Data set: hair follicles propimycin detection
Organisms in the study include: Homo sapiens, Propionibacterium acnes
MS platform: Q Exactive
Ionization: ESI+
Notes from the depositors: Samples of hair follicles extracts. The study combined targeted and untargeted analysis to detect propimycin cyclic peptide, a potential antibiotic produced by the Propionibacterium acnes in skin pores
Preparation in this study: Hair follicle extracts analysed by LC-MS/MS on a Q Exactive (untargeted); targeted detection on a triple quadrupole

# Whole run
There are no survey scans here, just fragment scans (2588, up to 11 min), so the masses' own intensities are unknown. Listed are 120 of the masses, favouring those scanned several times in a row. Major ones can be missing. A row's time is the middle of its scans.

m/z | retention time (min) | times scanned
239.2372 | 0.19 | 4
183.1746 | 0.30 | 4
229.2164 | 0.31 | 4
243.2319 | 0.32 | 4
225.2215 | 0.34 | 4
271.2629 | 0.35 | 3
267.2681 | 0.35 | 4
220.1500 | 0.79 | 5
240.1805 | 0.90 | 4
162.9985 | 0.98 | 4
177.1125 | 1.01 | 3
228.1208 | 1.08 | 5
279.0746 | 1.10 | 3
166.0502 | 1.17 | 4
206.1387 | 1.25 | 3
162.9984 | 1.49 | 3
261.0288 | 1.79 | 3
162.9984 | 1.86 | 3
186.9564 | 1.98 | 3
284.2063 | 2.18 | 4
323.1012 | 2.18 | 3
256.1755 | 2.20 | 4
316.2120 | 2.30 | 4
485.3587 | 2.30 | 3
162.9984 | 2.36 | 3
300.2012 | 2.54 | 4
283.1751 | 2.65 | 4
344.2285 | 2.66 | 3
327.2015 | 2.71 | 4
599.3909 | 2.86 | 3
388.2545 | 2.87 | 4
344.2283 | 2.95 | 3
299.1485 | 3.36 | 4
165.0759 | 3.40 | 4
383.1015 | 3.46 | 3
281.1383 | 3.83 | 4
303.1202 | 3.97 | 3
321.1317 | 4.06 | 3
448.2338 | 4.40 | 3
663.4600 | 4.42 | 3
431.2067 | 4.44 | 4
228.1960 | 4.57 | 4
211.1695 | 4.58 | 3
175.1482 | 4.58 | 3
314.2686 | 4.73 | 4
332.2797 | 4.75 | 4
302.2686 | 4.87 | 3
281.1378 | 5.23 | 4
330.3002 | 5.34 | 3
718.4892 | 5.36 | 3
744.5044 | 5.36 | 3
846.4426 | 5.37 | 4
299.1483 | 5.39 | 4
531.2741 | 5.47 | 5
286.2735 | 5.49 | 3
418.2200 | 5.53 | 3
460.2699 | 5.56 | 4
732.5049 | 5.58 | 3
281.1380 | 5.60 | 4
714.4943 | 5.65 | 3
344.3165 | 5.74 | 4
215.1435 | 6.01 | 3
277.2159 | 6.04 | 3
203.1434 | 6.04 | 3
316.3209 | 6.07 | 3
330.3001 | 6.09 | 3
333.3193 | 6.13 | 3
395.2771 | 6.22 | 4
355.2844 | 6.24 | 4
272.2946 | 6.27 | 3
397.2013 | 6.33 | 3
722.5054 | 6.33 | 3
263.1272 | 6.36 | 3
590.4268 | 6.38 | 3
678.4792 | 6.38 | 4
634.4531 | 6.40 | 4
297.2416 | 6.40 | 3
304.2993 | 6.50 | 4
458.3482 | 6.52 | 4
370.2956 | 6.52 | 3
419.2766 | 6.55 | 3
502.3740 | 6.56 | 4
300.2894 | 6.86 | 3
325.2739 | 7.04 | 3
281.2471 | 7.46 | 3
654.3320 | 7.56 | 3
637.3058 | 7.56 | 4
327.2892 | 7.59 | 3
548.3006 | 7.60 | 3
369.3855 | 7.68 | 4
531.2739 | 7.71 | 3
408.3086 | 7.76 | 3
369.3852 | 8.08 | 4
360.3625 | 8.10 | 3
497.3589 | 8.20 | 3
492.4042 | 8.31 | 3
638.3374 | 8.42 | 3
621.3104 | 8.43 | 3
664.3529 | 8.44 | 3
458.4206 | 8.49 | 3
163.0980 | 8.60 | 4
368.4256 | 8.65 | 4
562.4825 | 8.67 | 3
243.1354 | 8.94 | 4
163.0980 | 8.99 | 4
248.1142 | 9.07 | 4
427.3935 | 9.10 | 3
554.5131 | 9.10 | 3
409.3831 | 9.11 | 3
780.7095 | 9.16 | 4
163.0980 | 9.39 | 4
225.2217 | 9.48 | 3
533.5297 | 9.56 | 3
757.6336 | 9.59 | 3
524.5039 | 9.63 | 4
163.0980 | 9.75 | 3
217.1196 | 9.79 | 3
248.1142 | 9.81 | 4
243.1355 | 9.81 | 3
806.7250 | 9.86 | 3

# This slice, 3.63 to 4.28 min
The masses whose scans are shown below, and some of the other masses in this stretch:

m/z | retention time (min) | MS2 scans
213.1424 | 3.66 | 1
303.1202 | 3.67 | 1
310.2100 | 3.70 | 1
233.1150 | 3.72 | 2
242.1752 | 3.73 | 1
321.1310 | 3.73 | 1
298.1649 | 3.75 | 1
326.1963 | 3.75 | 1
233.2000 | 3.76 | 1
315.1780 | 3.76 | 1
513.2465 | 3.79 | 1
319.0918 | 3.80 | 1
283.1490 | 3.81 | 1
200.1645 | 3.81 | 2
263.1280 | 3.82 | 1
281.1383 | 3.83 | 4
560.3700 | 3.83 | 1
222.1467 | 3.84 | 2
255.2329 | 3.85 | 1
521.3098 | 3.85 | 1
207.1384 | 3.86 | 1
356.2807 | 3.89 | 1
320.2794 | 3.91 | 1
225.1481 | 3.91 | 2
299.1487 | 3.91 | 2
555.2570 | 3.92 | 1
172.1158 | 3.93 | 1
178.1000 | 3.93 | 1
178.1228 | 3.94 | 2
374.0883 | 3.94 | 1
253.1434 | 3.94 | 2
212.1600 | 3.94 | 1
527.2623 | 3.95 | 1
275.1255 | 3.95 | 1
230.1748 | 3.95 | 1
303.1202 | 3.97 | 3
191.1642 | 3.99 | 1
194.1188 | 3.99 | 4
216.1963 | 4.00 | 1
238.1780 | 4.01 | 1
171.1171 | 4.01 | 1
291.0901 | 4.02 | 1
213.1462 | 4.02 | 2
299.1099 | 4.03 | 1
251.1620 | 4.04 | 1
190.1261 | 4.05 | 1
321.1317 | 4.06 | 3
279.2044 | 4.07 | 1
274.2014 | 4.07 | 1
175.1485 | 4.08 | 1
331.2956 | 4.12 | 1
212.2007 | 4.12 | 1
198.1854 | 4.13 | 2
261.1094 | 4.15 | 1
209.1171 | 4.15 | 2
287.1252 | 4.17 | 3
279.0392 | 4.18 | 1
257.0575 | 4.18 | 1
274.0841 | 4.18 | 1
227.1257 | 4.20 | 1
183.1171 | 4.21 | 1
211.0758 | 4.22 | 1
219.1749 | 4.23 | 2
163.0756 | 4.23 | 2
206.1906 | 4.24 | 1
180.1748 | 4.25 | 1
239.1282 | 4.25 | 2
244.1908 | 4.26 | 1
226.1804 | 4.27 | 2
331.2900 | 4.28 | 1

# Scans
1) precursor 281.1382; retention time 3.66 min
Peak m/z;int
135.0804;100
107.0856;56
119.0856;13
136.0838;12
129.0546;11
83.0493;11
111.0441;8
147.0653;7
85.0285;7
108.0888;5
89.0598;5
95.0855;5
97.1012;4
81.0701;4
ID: Composition C15H21O5+; not identified further.
Peak assignments:
- m/z 147.0653 C6H11O4+
- m/z 135.0804 C9H11O+
- m/z 129.0546 C6H9O3+
- m/z 119.0856 C9H11+
- m/z 111.0441 C6H7O2+
- m/z 107.0856 C8H11+
- m/z 95.0855 C7H11+
- m/z 89.0598 C4H9O2+
- m/z 85.0285 C4H5O2+
- m/z 83.0493 C5H7O+
Ranked candidates for C15H22O6 [M+H-H2O]+:
- 0.09 Cc1ccc(C2OC(CO)C(O)C(C(O)CO)O2)cc1C
- 0.05 Cc1ccc(C2OCC(O)C(C(O)C(O)CO)O2)c(C)c1
- 0.86 something else

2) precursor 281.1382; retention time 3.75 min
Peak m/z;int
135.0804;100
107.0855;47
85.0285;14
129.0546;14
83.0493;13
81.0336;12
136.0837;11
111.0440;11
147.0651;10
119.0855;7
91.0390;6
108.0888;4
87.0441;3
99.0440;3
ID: Composition C15H21O5+; not identified further.
Peak assignments:
- m/z 147.0651 C6H11O4+
- m/z 135.0804 C9H11O+
- m/z 129.0546 C6H9O3+
- m/z 119.0855 C9H11+
- m/z 111.0440 C6H7O2+
- m/z 107.0855 C8H11+
- m/z 91.0390 C3H7O3+
- m/z 85.0285 C4H5O2+
- m/z 83.0493 C5H7O+
- m/z 81.0336 C5H5O+
Ranked candidates for C15H22O6 [M+H-H2O]+:
- 0.09 Cc1ccc(C2OC(CO)C(O)C(C(O)CO)O2)cc1C
- 0.05 Cc1ccc(C2OCC(O)C(C(O)C(O)CO)O2)c(C)c1
- 0.86 something else

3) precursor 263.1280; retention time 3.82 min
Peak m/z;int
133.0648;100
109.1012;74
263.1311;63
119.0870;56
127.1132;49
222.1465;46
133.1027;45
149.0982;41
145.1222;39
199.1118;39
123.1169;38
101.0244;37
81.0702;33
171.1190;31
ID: Mass differences fit CH2O2 + H2O to 199.1118. Small ions: 109.1012 C8H13+, 81.0702 C6H9+.

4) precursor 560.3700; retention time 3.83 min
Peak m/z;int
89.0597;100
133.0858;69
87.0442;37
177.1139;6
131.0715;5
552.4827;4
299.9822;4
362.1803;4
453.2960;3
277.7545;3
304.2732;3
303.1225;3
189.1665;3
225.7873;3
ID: Small ions: 89.0597 C4H9O2+, 87.0442 C4H7O2+. Commonly read as 89.0597 (polyethylene glycol unit), though other structures fit.

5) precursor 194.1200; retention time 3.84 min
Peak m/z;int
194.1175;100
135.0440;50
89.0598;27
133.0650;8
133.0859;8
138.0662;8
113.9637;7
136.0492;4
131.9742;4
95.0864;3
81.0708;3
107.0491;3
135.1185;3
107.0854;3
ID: Composition C11H16NO2+; not identified further.
Peak assignments:
- m/z 194.1175 precursor
- m/z 135.0440 C8H7O2+ loss of C3H9N
- m/z 133.0650 C9H9O+ loss of C2H7NO
- m/z 107.0854 C8H11+ loss of C3H5NO2
- m/z 107.0491 C7H7O+ loss of C4H9NO
- m/z 95.0864 C7H11+ loss of C4H5NO2
- m/z 81.0708 C6H9+

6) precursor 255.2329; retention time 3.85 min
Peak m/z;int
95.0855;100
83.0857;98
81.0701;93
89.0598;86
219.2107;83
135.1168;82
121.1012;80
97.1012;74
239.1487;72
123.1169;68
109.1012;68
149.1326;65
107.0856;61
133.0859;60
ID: Composition C16H31O2+; not identified further. Likely class: Fatty Acyls.
Peak assignments:
- m/z 219.2107 C16H27+ loss of 2 H2O
- m/z 109.1012 C8H13+
- m/z 107.0856 C8H11+
- m/z 97.1012 C7H13+
- m/z 95.0855 C7H11+
- m/z 83.0857 C6H11+
- m/z 81.0701 C6H9+

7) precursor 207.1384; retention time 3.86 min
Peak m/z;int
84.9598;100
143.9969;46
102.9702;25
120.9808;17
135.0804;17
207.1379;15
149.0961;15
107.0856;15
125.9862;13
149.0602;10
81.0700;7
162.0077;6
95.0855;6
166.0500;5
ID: Tentative composition C13H19O2+. A better scan would help confirm this. Some main peaks are unassigned, so the spectrum may be mixed.

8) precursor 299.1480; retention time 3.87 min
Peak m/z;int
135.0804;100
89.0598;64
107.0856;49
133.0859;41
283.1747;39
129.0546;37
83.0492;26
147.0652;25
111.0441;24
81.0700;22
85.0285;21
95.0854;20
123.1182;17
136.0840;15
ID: Tentative composition C15H23O6+.
Peak assignments:
- m/z 147.0652 C6H11O4+
- m/z 135.0804 C9H11O+
- m/z 133.0859 C6H13O3+
- m/z 129.0546 C6H9O3+
- m/z 111.0441 C6H7O2+
- m/z 107.0856 C8H11+
- m/z 95.0854 C7H11+
- m/z 89.0598 C4H9O2+
- m/z 85.0285 C4H5O2+
- m/z 83.0492 C5H7O+
- m/z 81.0700 C6H9+

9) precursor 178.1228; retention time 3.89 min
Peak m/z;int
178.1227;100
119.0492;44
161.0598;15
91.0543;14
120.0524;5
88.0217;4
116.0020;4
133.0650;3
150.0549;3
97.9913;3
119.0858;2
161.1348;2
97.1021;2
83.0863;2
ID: Composition C11H16NO+; not identified further.
Peak assignments:
- m/z 178.1227 precursor
- m/z 133.0650 C9H9O+ loss of C2H7N
- m/z 119.0858 C9H11+ loss of C2H5NO
- m/z 119.0492 C8H7O+ loss of C3H9N
- m/z 97.1021 C7H13+ loss of C4H3NO
- m/z 91.0543 C7H7+ loss of C4H9NO
- m/z 83.0863 C6H11+ loss of C5H5NO

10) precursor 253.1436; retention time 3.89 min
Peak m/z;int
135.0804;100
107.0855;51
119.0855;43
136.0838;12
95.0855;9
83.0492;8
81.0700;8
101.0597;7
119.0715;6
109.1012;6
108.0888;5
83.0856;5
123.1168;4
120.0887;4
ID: C14H21O4+; most likely C14H20O4 as [M+H]+. No structure assigned. Likely class: Benzene and substituted derivatives.
Peak assignments:
- m/z 135.0804 C9H11O+
- m/z 119.0855 C9H11+
- m/z 109.1012 C8H13+
- m/z 107.0855 C8H11+
- m/z 101.0597 C5H9O2+
- m/z 95.0855 C7H11+
- m/z 83.0856 C6H11+
- m/z 83.0492 C5H7O+
- m/z 81.0700 C6H9+
Ranked candidates for C14H20O4 [M+H]+:
- 0.26 Cc1ccc(C2OCC(CO)(CO)CO2)cc1C
- 0.74 something else

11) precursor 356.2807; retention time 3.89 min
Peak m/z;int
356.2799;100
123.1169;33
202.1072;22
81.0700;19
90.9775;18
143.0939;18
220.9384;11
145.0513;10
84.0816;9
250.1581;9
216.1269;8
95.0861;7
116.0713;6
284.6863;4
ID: Tentative formulas, best first: C20H38NO4+ 0.51. Under C20H38NO4+: fragments: 202.1072 C9H16NO4+, 116.0713 C5H10NO2+, 95.0861 C7H11+, 84.0816 C5H10N+, 81.0700 C6H9+.

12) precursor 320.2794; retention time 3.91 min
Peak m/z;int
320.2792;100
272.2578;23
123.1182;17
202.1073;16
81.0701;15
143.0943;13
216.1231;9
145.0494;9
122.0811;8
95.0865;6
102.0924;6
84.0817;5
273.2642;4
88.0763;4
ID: Tentative composition C17H38NO4+. This spectrum alone may not be enough to confirm it.
Peak assignments:
- m/z 320.2792 precursor
- m/z 272.2578 C16H34NO2+ loss of CH4O2
- m/z 122.0811 C4H12NO3+
- m/z 95.0865 C7H11+
- m/z 88.0763 C4H10NO+
- m/z 84.0817 C5H10N+
- m/z 81.0701 C6H9+

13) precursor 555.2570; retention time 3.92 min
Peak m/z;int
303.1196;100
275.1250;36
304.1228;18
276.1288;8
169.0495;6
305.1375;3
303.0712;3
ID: Tentative formulas, best first: C24H44O12P+ 0.30.

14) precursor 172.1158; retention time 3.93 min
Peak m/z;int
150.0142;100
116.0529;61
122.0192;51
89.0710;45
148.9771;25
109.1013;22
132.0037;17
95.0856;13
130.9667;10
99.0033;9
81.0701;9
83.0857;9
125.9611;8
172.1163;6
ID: Tentative composition C9H18NS+. Some main peaks are unassigned, so the spectrum may be mixed.

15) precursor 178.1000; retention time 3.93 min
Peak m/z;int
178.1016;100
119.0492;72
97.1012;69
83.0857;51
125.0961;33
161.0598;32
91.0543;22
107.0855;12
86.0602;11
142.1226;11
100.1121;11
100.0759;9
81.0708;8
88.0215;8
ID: Mass differences fit HCl to 142.1226. Small ions: 142.1226 C8H16NO+, 125.0961 C8H13O+, 107.0855 C8H11+, 100.1121 C6H14N+, 100.0759 C5H10NO+, 97.1012 C7H13+, 86.0602 C4H8NO+, 83.0857 C6H11+.

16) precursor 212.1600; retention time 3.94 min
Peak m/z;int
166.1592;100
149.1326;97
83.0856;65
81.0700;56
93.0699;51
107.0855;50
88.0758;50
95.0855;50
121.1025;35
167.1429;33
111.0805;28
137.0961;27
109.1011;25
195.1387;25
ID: No annotation.

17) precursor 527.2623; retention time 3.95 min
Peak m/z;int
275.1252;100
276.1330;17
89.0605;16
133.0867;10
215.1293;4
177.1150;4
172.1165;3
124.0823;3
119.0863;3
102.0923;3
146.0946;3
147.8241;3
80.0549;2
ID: Comes out with scan 10, and together they fit one molecule, C14H20O4, as [M+H]+ there and [2M+Na]+ here. The ion is then C28H40NaO8+.
Peak assignments:
- m/z 276.1330 C14H21NaO4+•
- m/z 275.1252 C14H20NaO4+

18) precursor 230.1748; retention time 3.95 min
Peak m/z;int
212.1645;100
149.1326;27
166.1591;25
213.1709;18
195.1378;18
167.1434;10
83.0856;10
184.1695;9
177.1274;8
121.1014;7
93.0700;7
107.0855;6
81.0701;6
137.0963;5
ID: C12H24NO3+; most likely C12H23NO3 as [M+H]+. No structure assigned.
Peak assignments:
- m/z 212.1645 C12H22NO2+ loss of H2O
- m/z 195.1378 C12H19O2+ loss of H2O + NH3
- m/z 184.1695 C11H22NO+ loss of CH2O2
- m/z 177.1274 C12H17O+ loss of 2 H2O + NH3
- m/z 167.1434 C11H19O+ loss of CH5NO2
- m/z 166.1591 C11H20N+ loss of CH2O2 + H2O
- m/z 149.1326 C11H17+
- m/z 137.0963 C9H13O+
- m/z 107.0855 C8H11+
- m/z 93.0700 C7H9+
- m/z 83.0856 C6H11+
- m/z 81.0701 C6H9+
Ranked candidates for C12H23NO3 [M+H]+:
- 0.21 12-amino-12-oxododecanoic acid, NC(=O)CCCCCCCCCCC(=O)O (in silico)
- 0.79 something else

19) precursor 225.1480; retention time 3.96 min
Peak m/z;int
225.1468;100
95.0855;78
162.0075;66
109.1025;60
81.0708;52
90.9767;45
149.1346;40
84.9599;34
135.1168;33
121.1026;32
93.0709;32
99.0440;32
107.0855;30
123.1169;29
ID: Small ions: 107.0855 C8H11+, 99.0440 C5H7O2+, 95.0855 C7H11+.

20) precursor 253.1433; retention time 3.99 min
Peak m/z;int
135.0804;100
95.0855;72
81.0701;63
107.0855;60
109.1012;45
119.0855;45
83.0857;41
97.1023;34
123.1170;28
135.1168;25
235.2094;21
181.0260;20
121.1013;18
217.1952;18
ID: C14H21O4+; most likely C14H20O4 as [M+H]+. No structure assigned.
Peak assignments:
- m/z 135.0804 C9H11O+
- m/z 119.0855 C9H11+
- m/z 109.1012 C8H13+
- m/z 107.0855 C8H11+
- m/z 95.0855 C7H11+
- m/z 83.0857 C6H11+
- m/z 81.0701 C6H9+
Ranked candidates for C14H20O4 [M+H]+:
- 0.26 Cc1ccc(C2OCC(CO)(CO)CO2)cc1C
- 0.74 something else

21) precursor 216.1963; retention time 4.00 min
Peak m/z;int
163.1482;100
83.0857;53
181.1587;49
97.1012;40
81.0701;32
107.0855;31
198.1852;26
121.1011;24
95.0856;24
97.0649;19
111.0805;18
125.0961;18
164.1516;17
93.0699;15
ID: Composition C12H26NO2+; not identified further.
Peak assignments:
- m/z 198.1852 C12H24NO+ loss of H2O
- m/z 181.1587 C12H21O+ loss of H2O + NH3
- m/z 163.1482 C12H19+ loss of 2 H2O + NH3
- m/z 111.0805 C7H11O+
- m/z 107.0855 C8H11+
- m/z 97.1012 C7H13+
- m/z 97.0649 C6H9O+
- m/z 95.0856 C7H11+
- m/z 93.0699 C7H9+
- m/z 83.0857 C6H11+
- m/z 81.0701 C6H9+

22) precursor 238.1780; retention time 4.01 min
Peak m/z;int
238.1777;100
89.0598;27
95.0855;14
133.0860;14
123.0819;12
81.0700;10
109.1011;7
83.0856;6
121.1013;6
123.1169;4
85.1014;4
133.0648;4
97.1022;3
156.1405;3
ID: Composition C12H25NNaO2+; not identified further. Another ion of the same compound would help confirm this.
Peak assignments:
- m/z 238.1777 precursor
- m/z 109.1011 C8H13+
- m/z 95.0855 C7H11+
- m/z 85.1014 C6H13+
- m/z 83.0856 C6H11+
- m/z 81.0700 C6H9+

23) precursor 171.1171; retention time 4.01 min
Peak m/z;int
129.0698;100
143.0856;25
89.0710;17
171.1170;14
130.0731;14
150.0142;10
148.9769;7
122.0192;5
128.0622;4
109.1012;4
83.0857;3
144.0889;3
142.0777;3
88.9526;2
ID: Composition C13H15+; not identified further.
Peak assignments:
- m/z 171.1170 precursor
- m/z 143.0856 C11H11+ loss of C2H4
- m/z 129.0698 C10H9+ loss of C3H6

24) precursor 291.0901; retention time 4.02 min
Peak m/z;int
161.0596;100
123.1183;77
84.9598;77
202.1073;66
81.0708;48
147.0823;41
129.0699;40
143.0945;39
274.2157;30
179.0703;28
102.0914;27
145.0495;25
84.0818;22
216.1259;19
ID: Small ions: 129.0699 C10H9+.

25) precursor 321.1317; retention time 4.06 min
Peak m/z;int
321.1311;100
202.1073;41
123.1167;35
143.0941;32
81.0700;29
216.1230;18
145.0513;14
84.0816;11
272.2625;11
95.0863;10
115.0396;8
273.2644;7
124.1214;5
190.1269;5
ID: Small ions: 115.0396 C5H7O3+, 95.0863 C7H11+, 81.0700 C6H9+.

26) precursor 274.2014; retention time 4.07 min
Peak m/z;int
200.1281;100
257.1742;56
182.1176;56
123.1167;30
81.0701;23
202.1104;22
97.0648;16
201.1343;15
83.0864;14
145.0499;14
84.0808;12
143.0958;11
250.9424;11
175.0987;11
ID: Mass differences fit NH3 to 257.1742. Tentative formulas, best first: C14H28NO4+ 0.95. If right, neutral C14H27NO4, [M+H]+. Under C14H28NO4+: assigned product ions: 257.1742 C14H25O4+, 200.1281 C10H18NO3+, 145.0499 C6H9O4+, 97.0648 C6H9O+, 84.0808 C5H10N+, 83.0864 C6H11+, 81.0701 C6H9+.

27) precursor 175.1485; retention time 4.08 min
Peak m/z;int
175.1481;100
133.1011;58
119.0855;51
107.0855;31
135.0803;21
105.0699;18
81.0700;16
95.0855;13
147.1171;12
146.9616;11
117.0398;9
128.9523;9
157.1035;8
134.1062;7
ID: Composition C13H19+; not identified further.
Peak assignments:
- m/z 175.1481 precursor
- m/z 147.1171 C11H15+ loss of C2H4
- m/z 133.1011 C10H13+ loss of C3H6
- m/z 119.0855 C9H11+ loss of C4H8
- m/z 107.0855 C8H11+ loss of C5H8
- m/z 105.0699 C8H9+ loss of C5H10
- m/z 95.0855 C7H11+ loss of C6H8
- m/z 81.0700 C6H9+ loss of C7H10

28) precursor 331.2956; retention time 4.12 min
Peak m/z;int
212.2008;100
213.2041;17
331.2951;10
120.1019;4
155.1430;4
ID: Tentatively CCCCCCCCCC(=O)NCCC[N+](C)(C)CC(O)CO (C18H39N2O3, [M]+). Likely class: Fatty Acyls.
Peak assignments:
- m/z 331.2951 precursor
- m/z 212.2008 C13H26NO+
Ranked candidates for C18H39N2O3 [M]+:
- 0.51 CCCCCCCCCC(=O)NCCC[N+](C)(C)CC(O)CO
- 0.49 something else

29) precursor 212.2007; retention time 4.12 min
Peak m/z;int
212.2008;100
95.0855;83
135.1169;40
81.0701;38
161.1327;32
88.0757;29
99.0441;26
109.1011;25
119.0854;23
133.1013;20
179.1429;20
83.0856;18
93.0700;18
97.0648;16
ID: Composition C13H26NO+; not identified further.
Peak assignments:
- m/z 212.2008 precursor
- m/z 109.1011 C8H13+
- m/z 97.0648 C6H9O+
- m/z 95.0855 C7H11+
- m/z 93.0700 C7H9+
- m/z 88.0757 C4H10NO+
- m/z 83.0856 C6H11+
- m/z 81.0701 C6H9+

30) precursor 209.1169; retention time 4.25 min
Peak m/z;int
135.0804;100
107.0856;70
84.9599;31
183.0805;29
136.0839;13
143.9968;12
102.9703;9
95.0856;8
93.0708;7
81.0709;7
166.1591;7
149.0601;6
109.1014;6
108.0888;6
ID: Composition C12H17O3+; not identified further.
Peak assignments:
- m/z 149.0601 C9H9O2+ loss of C3H8O
- m/z 135.0804 C9H11O+ loss of C3H6O2
- m/z 109.1014 C8H13+
- m/z 107.0856 C8H11+
- m/z 95.0856 C7H11+
- m/z 93.0708 C7H9+
- m/z 81.0709 C6H9+

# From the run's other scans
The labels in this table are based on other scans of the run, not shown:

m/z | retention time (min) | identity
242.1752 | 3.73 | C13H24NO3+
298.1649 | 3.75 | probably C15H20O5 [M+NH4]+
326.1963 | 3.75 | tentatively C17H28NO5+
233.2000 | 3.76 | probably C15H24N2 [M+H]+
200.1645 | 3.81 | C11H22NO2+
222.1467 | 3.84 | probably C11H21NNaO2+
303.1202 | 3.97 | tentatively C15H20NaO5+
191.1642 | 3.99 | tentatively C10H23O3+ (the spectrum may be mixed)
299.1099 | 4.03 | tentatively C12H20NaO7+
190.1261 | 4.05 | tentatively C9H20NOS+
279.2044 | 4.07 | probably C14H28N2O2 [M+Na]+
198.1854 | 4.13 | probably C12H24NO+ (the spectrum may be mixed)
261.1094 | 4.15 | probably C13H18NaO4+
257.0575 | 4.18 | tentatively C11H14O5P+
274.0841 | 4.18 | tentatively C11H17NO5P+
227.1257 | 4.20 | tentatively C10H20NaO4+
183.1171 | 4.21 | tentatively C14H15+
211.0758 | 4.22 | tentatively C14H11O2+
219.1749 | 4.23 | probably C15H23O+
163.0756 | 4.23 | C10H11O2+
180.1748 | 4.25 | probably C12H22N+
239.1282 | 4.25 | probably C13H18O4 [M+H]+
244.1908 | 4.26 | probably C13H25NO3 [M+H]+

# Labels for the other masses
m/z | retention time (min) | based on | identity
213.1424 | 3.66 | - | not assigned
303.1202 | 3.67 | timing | probably [M+Na]+ of the molecule that gives 298.1649 (C15H20O5)
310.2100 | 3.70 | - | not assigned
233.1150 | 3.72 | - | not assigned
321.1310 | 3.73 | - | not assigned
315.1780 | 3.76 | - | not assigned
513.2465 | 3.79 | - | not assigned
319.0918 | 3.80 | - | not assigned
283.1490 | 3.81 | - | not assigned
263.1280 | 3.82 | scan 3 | not assigned
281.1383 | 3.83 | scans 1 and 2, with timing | probably [M+H]+ of the molecule that gives 298.1649 (C15H20O5)
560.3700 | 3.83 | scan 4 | not assigned
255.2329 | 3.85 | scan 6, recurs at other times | C16H31O2+ (perhaps background, or a peak's tail)
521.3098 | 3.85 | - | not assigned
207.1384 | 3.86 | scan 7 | tentatively C13H19O2+ (the spectrum may be mixed)
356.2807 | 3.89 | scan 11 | not assigned
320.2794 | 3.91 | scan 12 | tentatively C17H38NO4+
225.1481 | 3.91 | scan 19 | not assigned
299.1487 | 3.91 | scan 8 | tentatively C15H23O6+
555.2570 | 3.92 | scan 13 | not assigned
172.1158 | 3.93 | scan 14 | tentatively C9H18NS+ (the spectrum may be mixed)
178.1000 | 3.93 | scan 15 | not assigned
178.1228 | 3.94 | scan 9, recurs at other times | C11H16NO+ (perhaps background, or a peak's tail)
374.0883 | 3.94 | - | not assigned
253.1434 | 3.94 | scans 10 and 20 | probably C14H20O4 [M+H]+
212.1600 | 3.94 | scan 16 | not assigned
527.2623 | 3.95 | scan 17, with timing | probably [2M+Na]+ of the molecule that gives 253.1434 (C14H20O4)
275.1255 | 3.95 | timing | probably [M+Na]+ of the molecule that gives 253.1434 (C14H20O4)
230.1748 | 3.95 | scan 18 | probably C12H23NO3 [M+H]+
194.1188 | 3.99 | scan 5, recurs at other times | C11H16NO2+ (perhaps background, or a peak's tail)
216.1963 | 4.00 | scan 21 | C12H26NO2+
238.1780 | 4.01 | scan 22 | probably C12H25NNaO2+
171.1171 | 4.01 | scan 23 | C13H15+
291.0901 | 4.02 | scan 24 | not assigned
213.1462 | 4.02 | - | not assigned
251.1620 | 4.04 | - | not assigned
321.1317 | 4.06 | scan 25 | not assigned
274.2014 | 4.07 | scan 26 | not assigned
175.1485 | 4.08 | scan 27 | C13H19+
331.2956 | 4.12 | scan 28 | tentatively CCCCCCCCCC(=O)NCCC[N+](C)(C)CC(O)CO, C18H39N2O3 [M]+, usually a lab contaminant
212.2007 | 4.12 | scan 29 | C13H26NO+
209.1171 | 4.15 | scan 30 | C12H17O3+
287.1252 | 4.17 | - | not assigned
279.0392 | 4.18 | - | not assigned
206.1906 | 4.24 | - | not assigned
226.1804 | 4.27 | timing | probably [M+H-H2O]+ of the molecule that gives 244.1908 (C13H25NO3)
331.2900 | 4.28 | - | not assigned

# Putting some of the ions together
- At 3.75 min, 3 masses probably come from one molecule, C15H20O5: 298.1649 [M+NH4]+, 281.1383 [M+H]+ and 303.1202 [M+Na]+.
- At 3.94 min, 3 masses probably come from one molecule, C14H20O4: 253.1434 [M+H]+, 275.1255 [M+Na]+ and 527.2623 [2M+Na]+.
- At 4.26 min, 2 masses probably come from one molecule, C13H25NO3: 244.1908 [M+H]+ and 226.1804 [M+H-H2O]+.